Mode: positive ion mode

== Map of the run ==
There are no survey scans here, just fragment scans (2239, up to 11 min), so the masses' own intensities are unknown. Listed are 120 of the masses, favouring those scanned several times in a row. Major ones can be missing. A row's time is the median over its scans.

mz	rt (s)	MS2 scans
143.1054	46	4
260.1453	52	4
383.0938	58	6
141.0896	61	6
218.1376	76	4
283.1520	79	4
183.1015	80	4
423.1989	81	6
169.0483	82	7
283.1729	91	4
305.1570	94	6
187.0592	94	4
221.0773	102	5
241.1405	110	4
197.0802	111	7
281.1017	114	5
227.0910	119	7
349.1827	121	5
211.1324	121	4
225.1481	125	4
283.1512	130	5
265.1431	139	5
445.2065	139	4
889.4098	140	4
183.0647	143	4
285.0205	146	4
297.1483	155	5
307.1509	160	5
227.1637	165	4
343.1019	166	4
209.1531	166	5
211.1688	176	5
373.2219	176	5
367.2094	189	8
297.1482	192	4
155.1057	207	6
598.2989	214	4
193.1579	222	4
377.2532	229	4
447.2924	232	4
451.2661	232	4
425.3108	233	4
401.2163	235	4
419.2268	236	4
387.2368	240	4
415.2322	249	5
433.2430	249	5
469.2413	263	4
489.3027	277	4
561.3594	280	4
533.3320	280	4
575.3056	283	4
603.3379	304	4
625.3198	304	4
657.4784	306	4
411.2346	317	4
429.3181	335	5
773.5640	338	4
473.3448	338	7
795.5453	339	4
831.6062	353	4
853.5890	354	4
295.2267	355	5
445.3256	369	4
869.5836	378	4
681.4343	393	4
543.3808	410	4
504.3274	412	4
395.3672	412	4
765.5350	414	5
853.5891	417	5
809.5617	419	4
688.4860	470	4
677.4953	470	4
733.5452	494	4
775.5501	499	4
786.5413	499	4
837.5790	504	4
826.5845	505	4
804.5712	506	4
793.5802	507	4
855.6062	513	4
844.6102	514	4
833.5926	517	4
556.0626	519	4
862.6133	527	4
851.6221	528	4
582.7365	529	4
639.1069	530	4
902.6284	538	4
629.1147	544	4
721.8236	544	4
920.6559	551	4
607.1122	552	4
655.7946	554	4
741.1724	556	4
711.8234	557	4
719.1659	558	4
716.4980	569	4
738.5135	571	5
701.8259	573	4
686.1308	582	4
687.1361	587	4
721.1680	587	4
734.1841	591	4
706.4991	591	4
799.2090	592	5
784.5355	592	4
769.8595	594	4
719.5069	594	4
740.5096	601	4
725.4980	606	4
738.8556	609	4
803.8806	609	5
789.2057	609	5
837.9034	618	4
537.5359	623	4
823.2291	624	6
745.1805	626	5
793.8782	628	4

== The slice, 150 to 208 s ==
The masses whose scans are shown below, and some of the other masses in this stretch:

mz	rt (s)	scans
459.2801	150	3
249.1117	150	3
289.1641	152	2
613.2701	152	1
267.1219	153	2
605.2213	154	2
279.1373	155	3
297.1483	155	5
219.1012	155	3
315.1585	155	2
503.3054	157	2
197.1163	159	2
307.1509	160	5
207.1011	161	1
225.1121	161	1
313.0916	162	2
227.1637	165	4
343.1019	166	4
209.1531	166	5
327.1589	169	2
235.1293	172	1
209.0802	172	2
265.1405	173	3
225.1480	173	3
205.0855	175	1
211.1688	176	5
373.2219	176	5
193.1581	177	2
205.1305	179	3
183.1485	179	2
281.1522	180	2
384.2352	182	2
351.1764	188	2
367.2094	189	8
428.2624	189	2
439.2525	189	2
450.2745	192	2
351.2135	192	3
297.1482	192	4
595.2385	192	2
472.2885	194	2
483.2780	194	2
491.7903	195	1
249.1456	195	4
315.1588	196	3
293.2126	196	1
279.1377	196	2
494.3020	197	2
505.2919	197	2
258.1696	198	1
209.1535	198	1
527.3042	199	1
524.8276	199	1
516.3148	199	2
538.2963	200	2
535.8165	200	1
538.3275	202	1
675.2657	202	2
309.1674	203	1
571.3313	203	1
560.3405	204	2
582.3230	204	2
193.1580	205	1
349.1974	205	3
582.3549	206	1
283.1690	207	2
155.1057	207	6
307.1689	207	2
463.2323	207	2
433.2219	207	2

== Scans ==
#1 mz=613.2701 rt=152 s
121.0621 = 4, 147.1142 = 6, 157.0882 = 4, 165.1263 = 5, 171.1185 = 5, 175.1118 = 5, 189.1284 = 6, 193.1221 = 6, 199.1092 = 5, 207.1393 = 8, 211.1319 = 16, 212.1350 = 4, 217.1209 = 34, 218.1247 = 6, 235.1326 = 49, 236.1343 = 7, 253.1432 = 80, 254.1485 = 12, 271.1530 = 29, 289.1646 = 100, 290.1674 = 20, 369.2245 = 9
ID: Precursor loses C12H20O10 to 289.1646. By mass alone: 165.1263 C11H17O+. No confident formula. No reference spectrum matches.

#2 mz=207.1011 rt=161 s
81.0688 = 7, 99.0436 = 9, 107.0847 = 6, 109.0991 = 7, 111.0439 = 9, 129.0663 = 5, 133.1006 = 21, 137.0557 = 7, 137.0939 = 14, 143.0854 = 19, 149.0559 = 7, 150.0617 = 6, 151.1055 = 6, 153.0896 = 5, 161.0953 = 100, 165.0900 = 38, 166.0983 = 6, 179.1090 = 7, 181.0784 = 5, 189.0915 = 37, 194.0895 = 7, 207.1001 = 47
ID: Composition C12H15O3+; not identified further.
Peak formulas, by exact mass:
  81.0688 = C6H9+
  99.0436 = C5H7O2+
  107.0847 = C8H11+
  111.0439 = C6H7O2+ (loss of C6H8O)
  133.1006 = C10H13+ (loss of C2H2O3)
  143.0854 = C11H11+ (loss of CH2O2 + H2O)
  153.0896 = C9H13O2+ (loss of C3H2O)
  161.0953 = C11H13O+ (loss of CH2O2)
  165.0900 = C10H13O2+ (loss of C2H2O)
  207.1001 = C12H15O3+ precursor

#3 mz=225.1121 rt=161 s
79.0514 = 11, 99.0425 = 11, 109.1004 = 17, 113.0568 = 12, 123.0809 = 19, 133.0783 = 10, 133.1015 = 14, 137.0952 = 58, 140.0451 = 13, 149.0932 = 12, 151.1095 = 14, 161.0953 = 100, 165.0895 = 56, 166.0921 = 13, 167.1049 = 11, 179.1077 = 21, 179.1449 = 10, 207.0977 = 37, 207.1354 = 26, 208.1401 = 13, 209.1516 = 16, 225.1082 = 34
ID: Composition C12H17O4+; not identified further.
Candidates for C12H16O4 [M+H]+, with the chance of each:
  CC1=CC2=C(C)C(=O)C(C)(O)C(O)C2CO1 10%
  not listed 90%
Peak formulas, by exact mass:
  109.1004 = C8H13+
  137.0952 = C9H13O+ (loss of C3H4O3)
  140.0451 = C7H8O3+•
  161.0953 = C11H13O+ (loss of CH2O2 + H2O)
  165.0895 = C10H13O2+ (loss of C2H4O2)
  167.1049 = C10H15O2+ (loss of C2H2O2)
  225.1082 = C12H17O4+ precursor

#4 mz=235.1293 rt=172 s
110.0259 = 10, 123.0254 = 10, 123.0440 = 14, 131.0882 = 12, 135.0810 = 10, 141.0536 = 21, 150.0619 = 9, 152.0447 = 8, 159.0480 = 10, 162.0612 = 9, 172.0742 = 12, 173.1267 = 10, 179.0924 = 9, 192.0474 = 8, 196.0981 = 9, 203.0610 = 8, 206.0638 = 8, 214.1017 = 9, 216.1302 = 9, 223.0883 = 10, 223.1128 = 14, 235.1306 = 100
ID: No confident formula. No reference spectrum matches.

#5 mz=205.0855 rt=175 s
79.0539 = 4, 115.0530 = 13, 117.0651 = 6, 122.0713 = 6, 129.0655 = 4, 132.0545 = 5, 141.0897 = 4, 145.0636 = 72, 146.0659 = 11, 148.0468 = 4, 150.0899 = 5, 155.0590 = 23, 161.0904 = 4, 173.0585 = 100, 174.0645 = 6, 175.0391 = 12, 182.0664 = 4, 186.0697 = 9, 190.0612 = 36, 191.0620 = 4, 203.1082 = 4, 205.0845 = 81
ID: Composition C12H13O3+; not identified further.
Peak formulas, by exact mass:
  79.0539 = C6H7+
  115.0530 = C9H7+ (loss of C3H6O3)
  145.0636 = C10H9O+ (loss of C2H4O2)
  173.0585 = C11H9O2+ (loss of CH4O)
  190.0612 = C11H10O3+•
  205.0845 = C12H13O3+ precursor

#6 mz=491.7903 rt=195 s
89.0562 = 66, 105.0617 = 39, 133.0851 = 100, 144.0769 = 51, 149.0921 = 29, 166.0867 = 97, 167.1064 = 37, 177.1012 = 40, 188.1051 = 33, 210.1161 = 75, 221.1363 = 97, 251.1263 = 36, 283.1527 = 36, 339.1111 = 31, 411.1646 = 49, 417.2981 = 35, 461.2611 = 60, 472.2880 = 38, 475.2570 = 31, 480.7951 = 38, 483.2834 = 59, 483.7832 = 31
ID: By mass alone: 167.1064 C10H15O2+, 133.0851 C6H13O3+. No confident formula. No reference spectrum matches.

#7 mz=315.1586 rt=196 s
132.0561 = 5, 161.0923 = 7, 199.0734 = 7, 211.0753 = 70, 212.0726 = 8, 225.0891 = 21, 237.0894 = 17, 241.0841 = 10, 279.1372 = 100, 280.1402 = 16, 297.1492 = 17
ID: Ion C19H23O4+, likely [M+H]+ of C19H22O4; structure open. This scan alone may not settle the call.
Peak formulas, by exact mass:
  199.0734 = C13H11O2+
  225.0891 = C15H13O2+ (loss of C4H10O2)
  237.0894 = C16H13O2+
  241.0841 = C15H13O3+ (loss of C4H10O)
  279.1372 = C19H19O2+ (loss of 2 H2O)

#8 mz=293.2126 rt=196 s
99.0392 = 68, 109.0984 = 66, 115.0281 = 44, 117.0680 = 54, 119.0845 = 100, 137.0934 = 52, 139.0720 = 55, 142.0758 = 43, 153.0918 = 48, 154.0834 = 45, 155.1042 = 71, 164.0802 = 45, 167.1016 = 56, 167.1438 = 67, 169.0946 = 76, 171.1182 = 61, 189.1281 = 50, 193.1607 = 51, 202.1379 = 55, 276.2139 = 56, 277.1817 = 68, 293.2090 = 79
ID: Ion formula probably C18H29O3+. This scan alone may not settle the call. Some main peaks are unassigned, so the spectrum may be mixed.

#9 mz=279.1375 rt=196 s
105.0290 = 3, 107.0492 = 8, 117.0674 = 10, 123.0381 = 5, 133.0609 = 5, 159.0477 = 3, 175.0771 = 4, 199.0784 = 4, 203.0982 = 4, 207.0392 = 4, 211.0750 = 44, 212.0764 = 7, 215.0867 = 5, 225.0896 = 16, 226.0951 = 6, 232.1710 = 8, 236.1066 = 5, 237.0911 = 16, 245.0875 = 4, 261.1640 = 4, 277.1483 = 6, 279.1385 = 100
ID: By mass alone: 107.0492 C7H7O+. No confident formula. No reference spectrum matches.

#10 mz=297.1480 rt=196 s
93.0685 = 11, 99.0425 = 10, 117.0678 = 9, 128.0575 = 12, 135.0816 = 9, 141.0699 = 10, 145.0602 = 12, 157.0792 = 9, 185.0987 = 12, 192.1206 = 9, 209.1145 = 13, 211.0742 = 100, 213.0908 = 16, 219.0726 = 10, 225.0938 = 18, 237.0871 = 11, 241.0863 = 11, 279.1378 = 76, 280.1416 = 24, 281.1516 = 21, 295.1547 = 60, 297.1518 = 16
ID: Composition C19H21O3+; not identified further.

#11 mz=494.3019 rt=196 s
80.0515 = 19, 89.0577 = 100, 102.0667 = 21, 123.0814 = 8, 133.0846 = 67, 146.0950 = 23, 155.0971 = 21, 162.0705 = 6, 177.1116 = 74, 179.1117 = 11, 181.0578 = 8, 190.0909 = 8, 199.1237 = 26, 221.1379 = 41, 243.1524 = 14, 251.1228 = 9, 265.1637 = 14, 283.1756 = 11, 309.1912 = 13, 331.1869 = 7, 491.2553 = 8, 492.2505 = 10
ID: By mass alone: 146.0950 C10H12N+. No confident formula. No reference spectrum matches.

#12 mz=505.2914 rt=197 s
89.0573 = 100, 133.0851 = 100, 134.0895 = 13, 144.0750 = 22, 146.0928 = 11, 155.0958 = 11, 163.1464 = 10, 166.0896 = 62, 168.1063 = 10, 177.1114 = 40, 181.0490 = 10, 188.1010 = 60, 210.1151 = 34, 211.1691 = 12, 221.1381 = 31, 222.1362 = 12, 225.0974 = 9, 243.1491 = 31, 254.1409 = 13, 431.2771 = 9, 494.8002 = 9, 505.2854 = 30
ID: By mass alone: 163.1464 C12H19+, 133.0851 C6H13O3+. No confident formula. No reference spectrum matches.

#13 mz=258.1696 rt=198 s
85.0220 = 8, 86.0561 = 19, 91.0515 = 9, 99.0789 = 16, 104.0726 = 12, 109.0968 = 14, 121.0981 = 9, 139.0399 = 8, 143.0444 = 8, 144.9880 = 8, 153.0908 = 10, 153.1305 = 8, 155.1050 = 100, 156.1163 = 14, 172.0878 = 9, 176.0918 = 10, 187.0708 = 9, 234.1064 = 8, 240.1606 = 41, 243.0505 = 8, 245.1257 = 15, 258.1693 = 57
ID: Composition C13H24NO4+; not identified further.
Peak formulas, by exact mass:
  99.0789 = C6H11O+
  153.0908 = C9H13O2+
  155.1050 = C9H15O2+
  258.1693 = C13H24NO4+ precursor

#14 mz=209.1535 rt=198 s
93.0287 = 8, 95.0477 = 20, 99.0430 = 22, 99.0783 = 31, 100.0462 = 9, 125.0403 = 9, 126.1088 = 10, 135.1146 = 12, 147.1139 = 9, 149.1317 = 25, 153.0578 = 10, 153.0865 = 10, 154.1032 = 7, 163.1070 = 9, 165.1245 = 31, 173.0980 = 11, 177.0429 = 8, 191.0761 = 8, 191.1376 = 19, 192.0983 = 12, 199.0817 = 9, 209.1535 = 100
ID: Ion formula probably C13H21O2+.

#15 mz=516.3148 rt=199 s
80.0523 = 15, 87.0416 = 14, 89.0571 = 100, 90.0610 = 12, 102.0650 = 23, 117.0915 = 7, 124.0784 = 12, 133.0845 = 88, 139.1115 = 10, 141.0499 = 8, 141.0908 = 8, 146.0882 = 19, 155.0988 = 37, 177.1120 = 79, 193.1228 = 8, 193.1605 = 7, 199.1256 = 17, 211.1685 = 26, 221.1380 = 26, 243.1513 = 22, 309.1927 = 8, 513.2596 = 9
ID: Ion formula probably C26H46NO9+. This scan alone may not settle the call. Some main peaks are unassigned, so the spectrum may be mixed.

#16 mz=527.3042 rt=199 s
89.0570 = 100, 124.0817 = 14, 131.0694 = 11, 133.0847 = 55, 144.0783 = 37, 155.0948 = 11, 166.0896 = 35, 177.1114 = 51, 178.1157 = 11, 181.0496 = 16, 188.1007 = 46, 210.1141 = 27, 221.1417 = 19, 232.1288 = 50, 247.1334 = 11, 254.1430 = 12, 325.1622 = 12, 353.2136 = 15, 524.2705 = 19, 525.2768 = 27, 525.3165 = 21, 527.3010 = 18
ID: Ion formula probably C24H47O12+. This scan alone may not settle the call. Some main peaks are unassigned, so the spectrum may be mixed.

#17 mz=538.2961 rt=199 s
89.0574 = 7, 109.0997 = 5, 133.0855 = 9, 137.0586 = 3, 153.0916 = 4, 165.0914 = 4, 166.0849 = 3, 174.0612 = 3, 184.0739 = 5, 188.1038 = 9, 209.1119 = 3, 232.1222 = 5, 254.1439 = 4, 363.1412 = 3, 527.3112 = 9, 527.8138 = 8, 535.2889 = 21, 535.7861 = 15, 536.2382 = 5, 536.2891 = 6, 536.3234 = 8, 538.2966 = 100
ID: Ion formula probably C26H45NNaO9+. Another ion of the same compound would help confirm this.

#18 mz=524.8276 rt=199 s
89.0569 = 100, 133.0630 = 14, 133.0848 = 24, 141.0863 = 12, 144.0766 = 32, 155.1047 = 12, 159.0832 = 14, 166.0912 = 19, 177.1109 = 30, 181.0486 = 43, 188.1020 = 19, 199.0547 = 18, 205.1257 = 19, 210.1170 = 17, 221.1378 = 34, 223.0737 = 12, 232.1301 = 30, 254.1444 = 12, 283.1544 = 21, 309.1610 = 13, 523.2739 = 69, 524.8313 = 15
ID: No confident formula. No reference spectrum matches.

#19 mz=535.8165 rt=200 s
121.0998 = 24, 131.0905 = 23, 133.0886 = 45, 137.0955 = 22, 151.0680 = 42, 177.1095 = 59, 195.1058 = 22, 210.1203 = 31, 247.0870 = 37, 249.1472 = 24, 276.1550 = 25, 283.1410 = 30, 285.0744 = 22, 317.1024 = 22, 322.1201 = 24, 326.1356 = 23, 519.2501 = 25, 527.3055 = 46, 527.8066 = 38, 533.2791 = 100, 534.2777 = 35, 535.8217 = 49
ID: By mass alone: 137.0955 C9H13O+, 121.0998 C9H13+. No confident formula. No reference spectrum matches.

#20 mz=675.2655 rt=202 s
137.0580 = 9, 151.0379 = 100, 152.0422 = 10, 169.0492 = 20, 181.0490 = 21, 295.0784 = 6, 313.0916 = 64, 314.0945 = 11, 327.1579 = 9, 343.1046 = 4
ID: Tentatively COc1cc(CC(CO)C(CO)Cc2ccc(OC3OC(COC(=O)c4ccc(O)c(OC)c4)C(O)C(O)C3O)c(OC)c2)ccc1O or a related isomer (C34H42O14, [M+H]+).
Peak formulas, by exact mass:
  137.0580 = C8H9O2+
  151.0379 = C8H7O3+
  169.0492 = C8H9O4+
  181.0490 = C9H9O4+
  295.0784 = C14H15O7+
  327.1579 = C20H23O4+

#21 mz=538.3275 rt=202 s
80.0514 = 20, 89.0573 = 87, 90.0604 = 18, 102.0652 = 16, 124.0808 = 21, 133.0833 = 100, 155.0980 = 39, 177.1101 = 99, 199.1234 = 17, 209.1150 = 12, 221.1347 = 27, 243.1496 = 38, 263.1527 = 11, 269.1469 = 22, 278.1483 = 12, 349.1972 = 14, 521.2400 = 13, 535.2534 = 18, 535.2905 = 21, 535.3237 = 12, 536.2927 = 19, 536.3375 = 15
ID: By mass alone: 102.0652 C3H8N3O+. No confident formula. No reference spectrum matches.

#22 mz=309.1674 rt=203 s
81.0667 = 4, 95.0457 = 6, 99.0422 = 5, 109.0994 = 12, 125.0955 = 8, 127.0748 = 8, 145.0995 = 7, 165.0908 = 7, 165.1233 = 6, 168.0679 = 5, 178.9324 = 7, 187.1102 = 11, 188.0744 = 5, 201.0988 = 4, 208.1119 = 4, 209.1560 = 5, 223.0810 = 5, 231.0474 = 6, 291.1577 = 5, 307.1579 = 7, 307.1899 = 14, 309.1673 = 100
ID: By mass alone: 127.0748 C7H11O2+, 125.0955 C8H13O+. No confident formula. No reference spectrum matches.

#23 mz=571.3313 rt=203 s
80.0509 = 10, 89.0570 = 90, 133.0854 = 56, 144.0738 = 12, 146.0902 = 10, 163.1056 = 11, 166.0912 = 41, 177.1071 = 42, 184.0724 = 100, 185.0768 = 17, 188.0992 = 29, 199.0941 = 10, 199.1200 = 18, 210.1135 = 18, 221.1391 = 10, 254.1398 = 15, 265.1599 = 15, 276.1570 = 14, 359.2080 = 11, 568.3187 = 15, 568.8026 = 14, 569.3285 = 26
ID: By mass alone: 133.0854 C6H13O3+. No confident formula. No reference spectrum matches.

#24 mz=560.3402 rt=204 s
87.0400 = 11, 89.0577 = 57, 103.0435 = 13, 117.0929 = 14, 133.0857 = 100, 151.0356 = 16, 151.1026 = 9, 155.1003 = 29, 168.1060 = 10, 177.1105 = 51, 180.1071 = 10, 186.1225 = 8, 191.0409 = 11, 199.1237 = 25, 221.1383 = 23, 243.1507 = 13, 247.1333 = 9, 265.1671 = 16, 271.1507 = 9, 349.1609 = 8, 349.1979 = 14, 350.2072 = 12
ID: Ion formula probably C28H50NO10+. This scan alone may not settle the call.

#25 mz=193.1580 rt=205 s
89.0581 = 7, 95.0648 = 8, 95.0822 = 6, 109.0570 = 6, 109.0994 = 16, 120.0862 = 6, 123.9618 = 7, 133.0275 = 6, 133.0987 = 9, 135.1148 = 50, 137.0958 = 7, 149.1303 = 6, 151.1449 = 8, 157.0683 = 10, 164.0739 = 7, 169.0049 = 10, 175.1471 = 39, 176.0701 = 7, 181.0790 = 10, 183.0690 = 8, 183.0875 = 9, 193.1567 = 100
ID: Composition C13H21O+; not identified further. This scan alone may not settle the call.

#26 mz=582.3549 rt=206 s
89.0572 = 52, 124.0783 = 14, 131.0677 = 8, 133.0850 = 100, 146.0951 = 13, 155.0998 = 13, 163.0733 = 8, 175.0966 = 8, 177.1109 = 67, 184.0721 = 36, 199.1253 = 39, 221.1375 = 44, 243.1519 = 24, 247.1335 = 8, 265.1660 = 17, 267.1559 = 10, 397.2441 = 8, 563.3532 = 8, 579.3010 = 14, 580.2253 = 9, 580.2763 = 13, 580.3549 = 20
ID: By mass alone: 146.0951 C10H12N+, 133.0850 C6H13O3+. No confident formula. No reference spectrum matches.

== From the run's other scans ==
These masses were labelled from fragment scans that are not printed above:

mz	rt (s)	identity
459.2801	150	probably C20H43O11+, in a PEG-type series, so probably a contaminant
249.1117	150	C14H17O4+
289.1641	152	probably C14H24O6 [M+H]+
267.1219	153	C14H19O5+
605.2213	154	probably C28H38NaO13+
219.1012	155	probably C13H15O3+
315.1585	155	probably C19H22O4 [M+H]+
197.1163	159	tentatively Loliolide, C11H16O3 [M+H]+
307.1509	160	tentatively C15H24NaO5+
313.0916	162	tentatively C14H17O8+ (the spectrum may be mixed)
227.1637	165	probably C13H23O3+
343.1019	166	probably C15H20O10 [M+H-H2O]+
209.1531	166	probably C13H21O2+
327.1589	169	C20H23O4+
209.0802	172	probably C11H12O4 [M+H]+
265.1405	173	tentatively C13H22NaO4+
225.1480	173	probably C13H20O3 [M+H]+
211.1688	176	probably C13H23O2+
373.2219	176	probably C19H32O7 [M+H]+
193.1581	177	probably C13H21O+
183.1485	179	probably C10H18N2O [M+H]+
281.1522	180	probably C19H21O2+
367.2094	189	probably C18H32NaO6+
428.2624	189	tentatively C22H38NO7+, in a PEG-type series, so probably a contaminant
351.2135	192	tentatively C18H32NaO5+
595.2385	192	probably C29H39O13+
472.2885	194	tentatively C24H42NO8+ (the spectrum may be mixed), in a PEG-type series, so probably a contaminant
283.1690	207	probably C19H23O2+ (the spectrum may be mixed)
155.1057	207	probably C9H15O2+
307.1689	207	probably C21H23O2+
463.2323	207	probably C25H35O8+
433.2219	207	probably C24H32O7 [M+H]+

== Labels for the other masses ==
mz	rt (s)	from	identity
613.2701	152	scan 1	unassigned
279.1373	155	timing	probably [M+H-2H2O]+ of the molecule that gives 315.1585 (C19H22O4)
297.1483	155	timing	probably [M+H-H2O]+ of the molecule that gives 315.1585 (C19H22O4)
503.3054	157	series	probably an ethoxylated polymer, in a series with steps of C2H4O
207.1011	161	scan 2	C12H15O3+
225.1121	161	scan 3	C12H17O4+
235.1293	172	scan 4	unassigned
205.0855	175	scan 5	C12H13O3+
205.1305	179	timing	probably [M+Na]+ of the molecule that gives 183.1485 (C10H18N2O)
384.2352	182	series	probably an ethoxylated polymer, in a series with steps of C2H4O
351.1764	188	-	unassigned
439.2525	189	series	probably an ethoxylated polymer, in a series with steps of C2H4O
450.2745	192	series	probably an ethoxylated polymer, in a series with steps of C2H4O
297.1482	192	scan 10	probably C19H21O3+
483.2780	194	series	probably an ethoxylated polymer, in a series with steps of C2H4O
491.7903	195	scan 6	unassigned
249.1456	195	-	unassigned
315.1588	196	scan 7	probably C19H22O4 [M+H]+
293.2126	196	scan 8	tentatively C18H29O3+ (the spectrum may be mixed)
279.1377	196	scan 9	unassigned
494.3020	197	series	probably an ethoxylated polymer, in a series with steps of C2H4O
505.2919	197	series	probably an ethoxylated polymer, in a series with steps of C2H4O
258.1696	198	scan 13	C13H24NO4+
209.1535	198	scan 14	tentatively C13H21O2+
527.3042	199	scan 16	tentatively C24H47O12+ (the spectrum may be mixed), in a PEG-type series, so probably a contaminant
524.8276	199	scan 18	unassigned
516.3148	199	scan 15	tentatively C26H46NO9+ (the spectrum may be mixed), in a PEG-type series, so probably a contaminant
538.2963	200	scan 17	tentatively C26H45NNaO9+
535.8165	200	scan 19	unassigned
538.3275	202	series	probably an ethoxylated polymer, in a series with steps of C2H4O
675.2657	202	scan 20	tentatively COc1cc(CC(CO)C(CO)Cc2ccc(OC3OC(COC(=O)c4ccc(O)c(OC)c4)C(O)C(O)C3O)c(OC)c2)ccc1O or an isomer, C34H42O14 [M+H]+
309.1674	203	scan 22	unassigned
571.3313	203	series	probably an ethoxylated polymer, in a series with steps of C2H4O
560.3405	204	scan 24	tentatively C28H50NO10+, in a PEG-type series, so probably a contaminant
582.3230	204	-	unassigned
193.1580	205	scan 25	probably C13H21O+
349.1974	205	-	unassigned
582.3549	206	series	probably an ethoxylated polymer, in a series with steps of C2H4O

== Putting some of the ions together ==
- At 155 s, 3 masses probably come from one molecule, C19H22O4: 315.1585 [M+H]+, 297.1483 [M+H-H2O]+ and 279.1373 [M+H-2H2O]+.
- At 179 s, 2 masses probably come from one molecule, C10H18N2O: 183.1485 [M+H]+ and 205.1305 [M+Na]+.